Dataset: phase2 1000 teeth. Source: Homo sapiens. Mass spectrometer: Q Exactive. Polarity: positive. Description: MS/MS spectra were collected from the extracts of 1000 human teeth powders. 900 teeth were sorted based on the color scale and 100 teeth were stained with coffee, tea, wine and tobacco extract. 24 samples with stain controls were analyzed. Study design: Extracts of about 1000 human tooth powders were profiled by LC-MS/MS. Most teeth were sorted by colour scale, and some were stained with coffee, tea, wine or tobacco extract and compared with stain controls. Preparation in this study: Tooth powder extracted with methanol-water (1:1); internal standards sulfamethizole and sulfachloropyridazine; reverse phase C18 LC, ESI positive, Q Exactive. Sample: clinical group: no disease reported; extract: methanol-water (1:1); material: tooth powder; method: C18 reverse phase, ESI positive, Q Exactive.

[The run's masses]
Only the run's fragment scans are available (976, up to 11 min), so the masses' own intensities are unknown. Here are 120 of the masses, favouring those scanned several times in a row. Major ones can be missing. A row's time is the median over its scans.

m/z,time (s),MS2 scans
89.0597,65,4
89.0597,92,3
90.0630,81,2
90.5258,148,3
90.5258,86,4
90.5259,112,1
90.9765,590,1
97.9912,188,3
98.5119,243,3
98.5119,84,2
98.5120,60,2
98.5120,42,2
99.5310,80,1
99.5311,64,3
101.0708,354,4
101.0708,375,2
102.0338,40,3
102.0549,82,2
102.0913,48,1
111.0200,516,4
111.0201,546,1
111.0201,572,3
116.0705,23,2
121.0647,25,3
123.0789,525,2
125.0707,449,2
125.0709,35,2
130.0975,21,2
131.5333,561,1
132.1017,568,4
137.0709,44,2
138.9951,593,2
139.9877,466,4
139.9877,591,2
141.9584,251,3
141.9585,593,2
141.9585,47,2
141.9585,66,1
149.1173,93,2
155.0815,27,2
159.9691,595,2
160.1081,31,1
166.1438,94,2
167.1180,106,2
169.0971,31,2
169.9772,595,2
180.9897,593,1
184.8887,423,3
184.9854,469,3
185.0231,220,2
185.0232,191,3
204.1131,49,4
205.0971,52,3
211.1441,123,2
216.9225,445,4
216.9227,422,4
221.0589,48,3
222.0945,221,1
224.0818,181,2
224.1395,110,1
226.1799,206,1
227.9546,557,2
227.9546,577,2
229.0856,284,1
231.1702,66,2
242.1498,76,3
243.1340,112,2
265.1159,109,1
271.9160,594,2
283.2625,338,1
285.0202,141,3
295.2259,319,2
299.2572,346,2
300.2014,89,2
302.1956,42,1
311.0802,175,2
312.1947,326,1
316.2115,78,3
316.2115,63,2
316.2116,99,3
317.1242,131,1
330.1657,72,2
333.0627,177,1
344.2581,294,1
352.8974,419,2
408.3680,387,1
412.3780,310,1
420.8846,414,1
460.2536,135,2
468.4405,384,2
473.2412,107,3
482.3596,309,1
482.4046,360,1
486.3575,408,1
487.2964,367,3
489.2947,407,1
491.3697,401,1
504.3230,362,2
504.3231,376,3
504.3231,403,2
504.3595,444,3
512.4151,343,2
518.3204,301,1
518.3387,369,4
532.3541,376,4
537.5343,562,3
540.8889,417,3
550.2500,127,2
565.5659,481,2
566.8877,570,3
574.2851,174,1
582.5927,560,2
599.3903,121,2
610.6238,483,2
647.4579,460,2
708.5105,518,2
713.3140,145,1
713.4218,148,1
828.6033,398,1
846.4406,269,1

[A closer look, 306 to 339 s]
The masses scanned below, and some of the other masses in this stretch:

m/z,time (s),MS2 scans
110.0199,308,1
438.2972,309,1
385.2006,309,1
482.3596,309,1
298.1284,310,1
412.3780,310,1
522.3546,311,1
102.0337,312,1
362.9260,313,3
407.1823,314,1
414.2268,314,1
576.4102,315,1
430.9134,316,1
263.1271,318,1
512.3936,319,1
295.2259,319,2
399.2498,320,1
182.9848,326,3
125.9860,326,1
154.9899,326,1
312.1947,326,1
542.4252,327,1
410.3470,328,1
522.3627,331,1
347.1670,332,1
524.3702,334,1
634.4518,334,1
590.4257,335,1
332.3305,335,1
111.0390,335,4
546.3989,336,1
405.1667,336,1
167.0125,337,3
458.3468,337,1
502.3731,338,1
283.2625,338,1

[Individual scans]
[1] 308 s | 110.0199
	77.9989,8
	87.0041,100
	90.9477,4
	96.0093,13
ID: Reads as inorganic or metal-containing ion. Estimated probability 0.92.

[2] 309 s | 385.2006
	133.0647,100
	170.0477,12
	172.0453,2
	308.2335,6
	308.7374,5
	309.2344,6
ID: C23H29O5+; most likely C23H28O5 as [M+H]+. No structure assigned. This scan alone may not settle the call. Estimated probability 0.92.
Structure candidates for C23H28O5 [M+H]+, most likely first:
  C=C(C)C(=O)OCCOc1ccc(C(C)(C)c2ccc(OCCO)cc2)cc1 (in silico): 17%
  other: 83%
Fragment ions:
  133.0647 = C9H9O+

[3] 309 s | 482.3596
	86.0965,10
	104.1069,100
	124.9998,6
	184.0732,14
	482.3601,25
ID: Likely the lipid LPC O-16:0 (C24H52NO6P, [M+H]+). Estimated probability 0.84.
Fragment ions:
  482.3601 = precursor
  184.0732 = C5H15NO4P+
  124.9998 = C2H6O4P+
  104.1069 = C5H14NO+
  86.0965 = C5H12N+

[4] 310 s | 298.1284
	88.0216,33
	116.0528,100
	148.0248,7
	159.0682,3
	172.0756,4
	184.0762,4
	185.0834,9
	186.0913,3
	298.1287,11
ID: Ion formula probably C15H24NOS2+. Estimated probability 0.51.
Fragment ions:
  298.1287 = precursor
  148.0248 = C5H10NS2+
  116.0528 = C5H10NS+
  88.0216 = C3H6NS+

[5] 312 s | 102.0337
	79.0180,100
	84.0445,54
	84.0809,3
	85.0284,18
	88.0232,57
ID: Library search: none. No formula scored well.

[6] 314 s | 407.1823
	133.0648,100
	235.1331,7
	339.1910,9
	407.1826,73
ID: Ion formula probably C23H28NaO5+. Estimated probability 0.76. Class: Benzene and substituted derivatives.
Fragment ions:
  407.1826 = precursor
  235.1331 = C14H19O3+
  133.0648 = C9H9O+

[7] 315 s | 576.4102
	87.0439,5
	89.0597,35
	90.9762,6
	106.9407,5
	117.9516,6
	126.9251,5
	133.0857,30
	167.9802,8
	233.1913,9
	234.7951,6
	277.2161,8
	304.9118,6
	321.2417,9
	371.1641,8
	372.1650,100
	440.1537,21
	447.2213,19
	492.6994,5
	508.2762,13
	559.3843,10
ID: C30H58NO9+; most likely C30H54O9 as [M+NH4]+. No structure assigned. Some main peaks are unassigned, so the spectrum may be mixed.

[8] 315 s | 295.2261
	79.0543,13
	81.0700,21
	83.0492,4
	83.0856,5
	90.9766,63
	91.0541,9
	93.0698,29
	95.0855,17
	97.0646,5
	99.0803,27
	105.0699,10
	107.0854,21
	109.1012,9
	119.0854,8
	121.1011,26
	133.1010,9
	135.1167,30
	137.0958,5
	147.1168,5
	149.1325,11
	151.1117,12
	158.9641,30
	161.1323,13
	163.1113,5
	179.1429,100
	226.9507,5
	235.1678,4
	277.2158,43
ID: A weak lead: FA 18:3;O, C18H30O3, [M+H]+. Estimated probability 0.50.
Fragment ions:
  277.2158 = C18H29O2+
  179.1429 = C12H19O+
  163.1113 = C11H15O+
  161.1323 = C12H17+
  151.1117 = C10H15O+
  149.1325 = C11H17+
  147.1168 = C11H15+
  137.0958 = C9H13O+
  135.1167 = C10H15+
  133.1010 = C10H13+
  121.1011 = C9H13+
  119.0854 = C9H11+
  109.1012 = C8H13+
  107.0854 = C8H11+
  105.0699 = C8H9+
  99.0803 = C6H11O+
  97.0646 = C6H9O+
  95.0855 = C7H11+
  93.0698 = C7H9+
  91.0541 = C7H7+
  83.0856 = C6H11+
  81.0700 = C6H9+
  79.0543 = C6H7+

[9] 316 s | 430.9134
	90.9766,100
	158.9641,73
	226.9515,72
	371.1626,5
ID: Reads as salt cluster ion. Estimated probability 0.84.

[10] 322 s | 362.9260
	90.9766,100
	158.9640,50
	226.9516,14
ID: Reads as salt cluster ion. Estimated probability 0.94.

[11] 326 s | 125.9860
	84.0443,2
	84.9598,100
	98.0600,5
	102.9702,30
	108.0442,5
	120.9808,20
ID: Reads as calcium adduct ion (CaC3H4NO2+). Estimated probability 0.65.

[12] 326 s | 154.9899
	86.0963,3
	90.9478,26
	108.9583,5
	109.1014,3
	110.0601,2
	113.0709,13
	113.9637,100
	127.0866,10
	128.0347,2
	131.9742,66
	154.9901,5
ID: Reads as inorganic or metal-containing ion. Estimated probability 0.80.

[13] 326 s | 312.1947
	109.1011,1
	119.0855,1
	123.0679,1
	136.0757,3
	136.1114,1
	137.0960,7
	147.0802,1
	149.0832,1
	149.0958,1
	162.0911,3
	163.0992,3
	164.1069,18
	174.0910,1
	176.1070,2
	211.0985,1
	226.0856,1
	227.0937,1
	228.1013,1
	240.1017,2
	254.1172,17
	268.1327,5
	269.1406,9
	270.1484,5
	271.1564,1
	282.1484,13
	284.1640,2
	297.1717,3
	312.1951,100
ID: [M+H]+ of C20H25NO2; a weak lead is CC1=CC(=O)C(C(C)C)=CC1=Nc1cc(C(C)C)c(O)cc1C or something close to it. Estimated probability 0.50.
Structure candidates for C20H25NO2 [M+H]+, most likely first:
  CC1=CC(=O)C(C(C)C)=CC1=Nc1cc(C(C)C)c(O)cc1C: 41%
  other: 59%
Fragment ions:
  312.1951 = precursor
  297.1717 = C19H23NO2+•
  284.1640 = C18H22NO2+
  282.1484 = C18H20NO2+
  270.1484 = C17H20NO2+
  269.1406 = C17H19NO2+•
  268.1327 = C17H18NO2+
  254.1172 = C16H16NO2+
  240.1017 = C15H14NO2+
  228.1013 = C14H14NO2+
  226.0856 = C14H12NO2+
  176.1070 = C11H14NO+
  164.1069 = C10H14NO+
  163.0992 = C10H13NO+•
  162.0911 = C10H12NO+
  149.0958 = C10H13O+
  147.0802 = C10H11O+
  137.0960 = C9H13O+
  136.1114 = C9H14N+
  136.0757 = C8H10NO+
  119.0855 = C9H11+
  109.1011 = C8H13+

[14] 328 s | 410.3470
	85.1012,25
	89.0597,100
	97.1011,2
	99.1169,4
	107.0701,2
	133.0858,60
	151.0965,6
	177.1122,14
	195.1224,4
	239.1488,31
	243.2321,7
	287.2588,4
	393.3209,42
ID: [M+NH4]+ of C21H44O6; a weak lead is 2-[2-[2-[2-(2-undecoxyethoxy)ethoxy]ethoxy]ethoxy]ethanol, CCCCCCCCCCCOCCOCCOCCOCCOCCO or something close to it. Estimated probability 0.66. Class: Organooxygen compounds.
Fragment ions:
  393.3209 = C21H45O6+
  239.1488 = C10H23O6+
  151.0965 = C6H15O4+
  85.1012 = C6H13+

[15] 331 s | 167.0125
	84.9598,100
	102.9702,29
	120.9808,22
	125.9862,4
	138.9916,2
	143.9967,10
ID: Reads as inorganic or metal-containing ion. Estimated probability 0.80.

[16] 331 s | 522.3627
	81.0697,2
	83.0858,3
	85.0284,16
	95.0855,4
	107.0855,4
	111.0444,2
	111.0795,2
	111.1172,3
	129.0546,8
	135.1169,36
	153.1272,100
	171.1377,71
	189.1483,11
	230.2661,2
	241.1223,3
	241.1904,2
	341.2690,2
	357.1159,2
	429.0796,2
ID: Likely Rha-C10-C10, CCCCCCCC(CC(=O)O)OC(=O)CC(CCCCCCC)OC1OC(C)C(O)C(O)C1O or a close isomer (C26H48O9, [M+NH4]+). Estimated probability 0.76.
Fragment ions:
  189.1483 = C10H21O3+
  171.1377 = C10H19O2+
  153.1272 = C10H17O+
  135.1169 = C10H15+
  129.0546 = C6H9O3+
  107.0855 = C8H11+
  95.0855 = C7H11+
  85.0284 = C4H5O2+

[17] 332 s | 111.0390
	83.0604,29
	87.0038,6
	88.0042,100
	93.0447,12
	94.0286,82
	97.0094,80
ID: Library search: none. No formula scored well.

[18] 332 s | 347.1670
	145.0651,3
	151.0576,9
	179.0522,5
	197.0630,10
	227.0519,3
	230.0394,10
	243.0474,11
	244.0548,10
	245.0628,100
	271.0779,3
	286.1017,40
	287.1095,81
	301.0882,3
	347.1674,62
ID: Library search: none. Tentative formulas, best first: C20H27O3S+ 0.48.

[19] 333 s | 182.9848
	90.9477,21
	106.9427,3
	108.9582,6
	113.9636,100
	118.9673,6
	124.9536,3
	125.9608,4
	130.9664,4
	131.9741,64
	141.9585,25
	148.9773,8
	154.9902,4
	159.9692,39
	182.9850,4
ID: Reads as iron adduct ion (FeC5H7N2O2+). Estimated probability 0.91.

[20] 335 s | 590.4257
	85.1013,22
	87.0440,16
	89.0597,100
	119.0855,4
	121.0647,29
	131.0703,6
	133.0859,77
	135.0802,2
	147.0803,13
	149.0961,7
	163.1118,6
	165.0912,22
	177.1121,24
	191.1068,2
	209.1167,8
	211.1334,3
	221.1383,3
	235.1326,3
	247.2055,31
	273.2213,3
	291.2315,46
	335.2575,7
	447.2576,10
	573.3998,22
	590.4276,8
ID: [M+NH4]+ of C31H56O9; a weak lead is CCCCCCCCCc1ccc(OCCOCCOCCOCCOCCOCCOCCOCCO)cc1 or something close to it. Estimated probability 0.52.
Structure candidates for C31H56O9 [M+NH4]+, most likely first:
  CCCCCCCCCc1ccc(OCCOCCOCCOCCOCCOCCOCCOCCO)cc1: 30%
  CCCCCCC(C)(C)c1ccc(OCCOCCOCCOCCOCCOCCOCCOCCO)cc1: 20%
  other: 50%
Fragment ions:
  590.4276 = precursor
  573.3998 = C31H57O9+
  447.2576 = C22H39O9+
  291.2315 = C19H31O2+
  247.2055 = C17H27O+
  209.1167 = C12H17O3+
  165.0912 = C10H13O2+
  163.1118 = C11H15O+
  149.0961 = C10H13O+
  147.0803 = C10H11O+
  131.0703 = C6H11O3+
  121.0647 = C8H9O+
  119.0855 = C9H11+
  87.0440 = C4H7O2+
  85.1013 = C6H13+

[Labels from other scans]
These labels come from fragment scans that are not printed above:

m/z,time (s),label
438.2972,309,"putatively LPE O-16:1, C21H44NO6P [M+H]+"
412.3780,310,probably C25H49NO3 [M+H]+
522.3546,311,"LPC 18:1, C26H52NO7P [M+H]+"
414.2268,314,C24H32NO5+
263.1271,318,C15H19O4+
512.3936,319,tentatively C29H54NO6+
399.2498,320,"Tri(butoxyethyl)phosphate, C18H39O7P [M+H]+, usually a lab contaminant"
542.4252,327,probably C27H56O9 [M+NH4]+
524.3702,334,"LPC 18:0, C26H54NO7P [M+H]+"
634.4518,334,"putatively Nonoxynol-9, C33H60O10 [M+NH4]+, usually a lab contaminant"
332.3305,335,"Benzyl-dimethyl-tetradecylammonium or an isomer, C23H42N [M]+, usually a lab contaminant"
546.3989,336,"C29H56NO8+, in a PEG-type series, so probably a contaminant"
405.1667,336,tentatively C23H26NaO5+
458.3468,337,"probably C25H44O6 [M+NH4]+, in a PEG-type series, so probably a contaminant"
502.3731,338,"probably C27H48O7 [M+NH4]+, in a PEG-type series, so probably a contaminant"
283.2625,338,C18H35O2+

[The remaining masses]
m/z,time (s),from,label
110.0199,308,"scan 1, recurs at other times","probably an inorganic or metal-containing ion (perhaps background, or a peak's tail)"
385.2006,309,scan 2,probably C23H28O5 [M+H]+
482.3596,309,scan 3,"likely LPC O-16:0, C24H52NO6P [M+H]+"
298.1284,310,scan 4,tentatively C15H24NOS2+
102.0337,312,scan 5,unassigned
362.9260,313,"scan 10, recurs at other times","probably a salt cluster ion (perhaps background, or a peak's tail)"
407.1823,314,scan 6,tentatively C23H28NaO5+
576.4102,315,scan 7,probably C30H54O9 [M+NH4]+ (the spectrum may be mixed)
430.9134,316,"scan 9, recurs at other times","probably a salt cluster ion (perhaps background, or a peak's tail)"
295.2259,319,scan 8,"tentatively FA 18:3;O, C18H30O3 [M+H]+"
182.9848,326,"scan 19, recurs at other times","probably an iron adduct ion (perhaps background, or a peak's tail)"
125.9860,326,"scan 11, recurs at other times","probably a calcium adduct ion (perhaps background, or a peak's tail)"
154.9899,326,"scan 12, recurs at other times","probably an inorganic or metal-containing ion (perhaps background, or a peak's tail)"
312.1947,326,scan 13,"tentatively CC1=CC(=O)C(C(C)C)=CC1=Nc1cc(C(C)C)c(O)cc1C or an isomer, C20H25NO2 [M+H]+"
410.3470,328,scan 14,"tentatively 2-[2-[2-[2-(2-undecoxyethoxy)ethoxy]ethoxy]ethoxy]ethanol or an isomer, C21H44O6 [M+NH4]+, usually a lab contaminant"
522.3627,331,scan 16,"likely Rha-C10-C10 or an isomer, C26H48O9 [M+NH4]+"
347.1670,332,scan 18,unassigned
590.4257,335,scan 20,"tentatively CCCCCCCCCc1ccc(OCCOCCOCCOCCOCCOCCOCCOCCO)cc1 or an isomer, C31H56O9 [M+NH4]+, usually a lab contaminant"
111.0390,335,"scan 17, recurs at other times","unassigned (perhaps background, or a peak's tail)"
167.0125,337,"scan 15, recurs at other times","probably an inorganic or metal-containing ion (perhaps background, or a peak's tail)"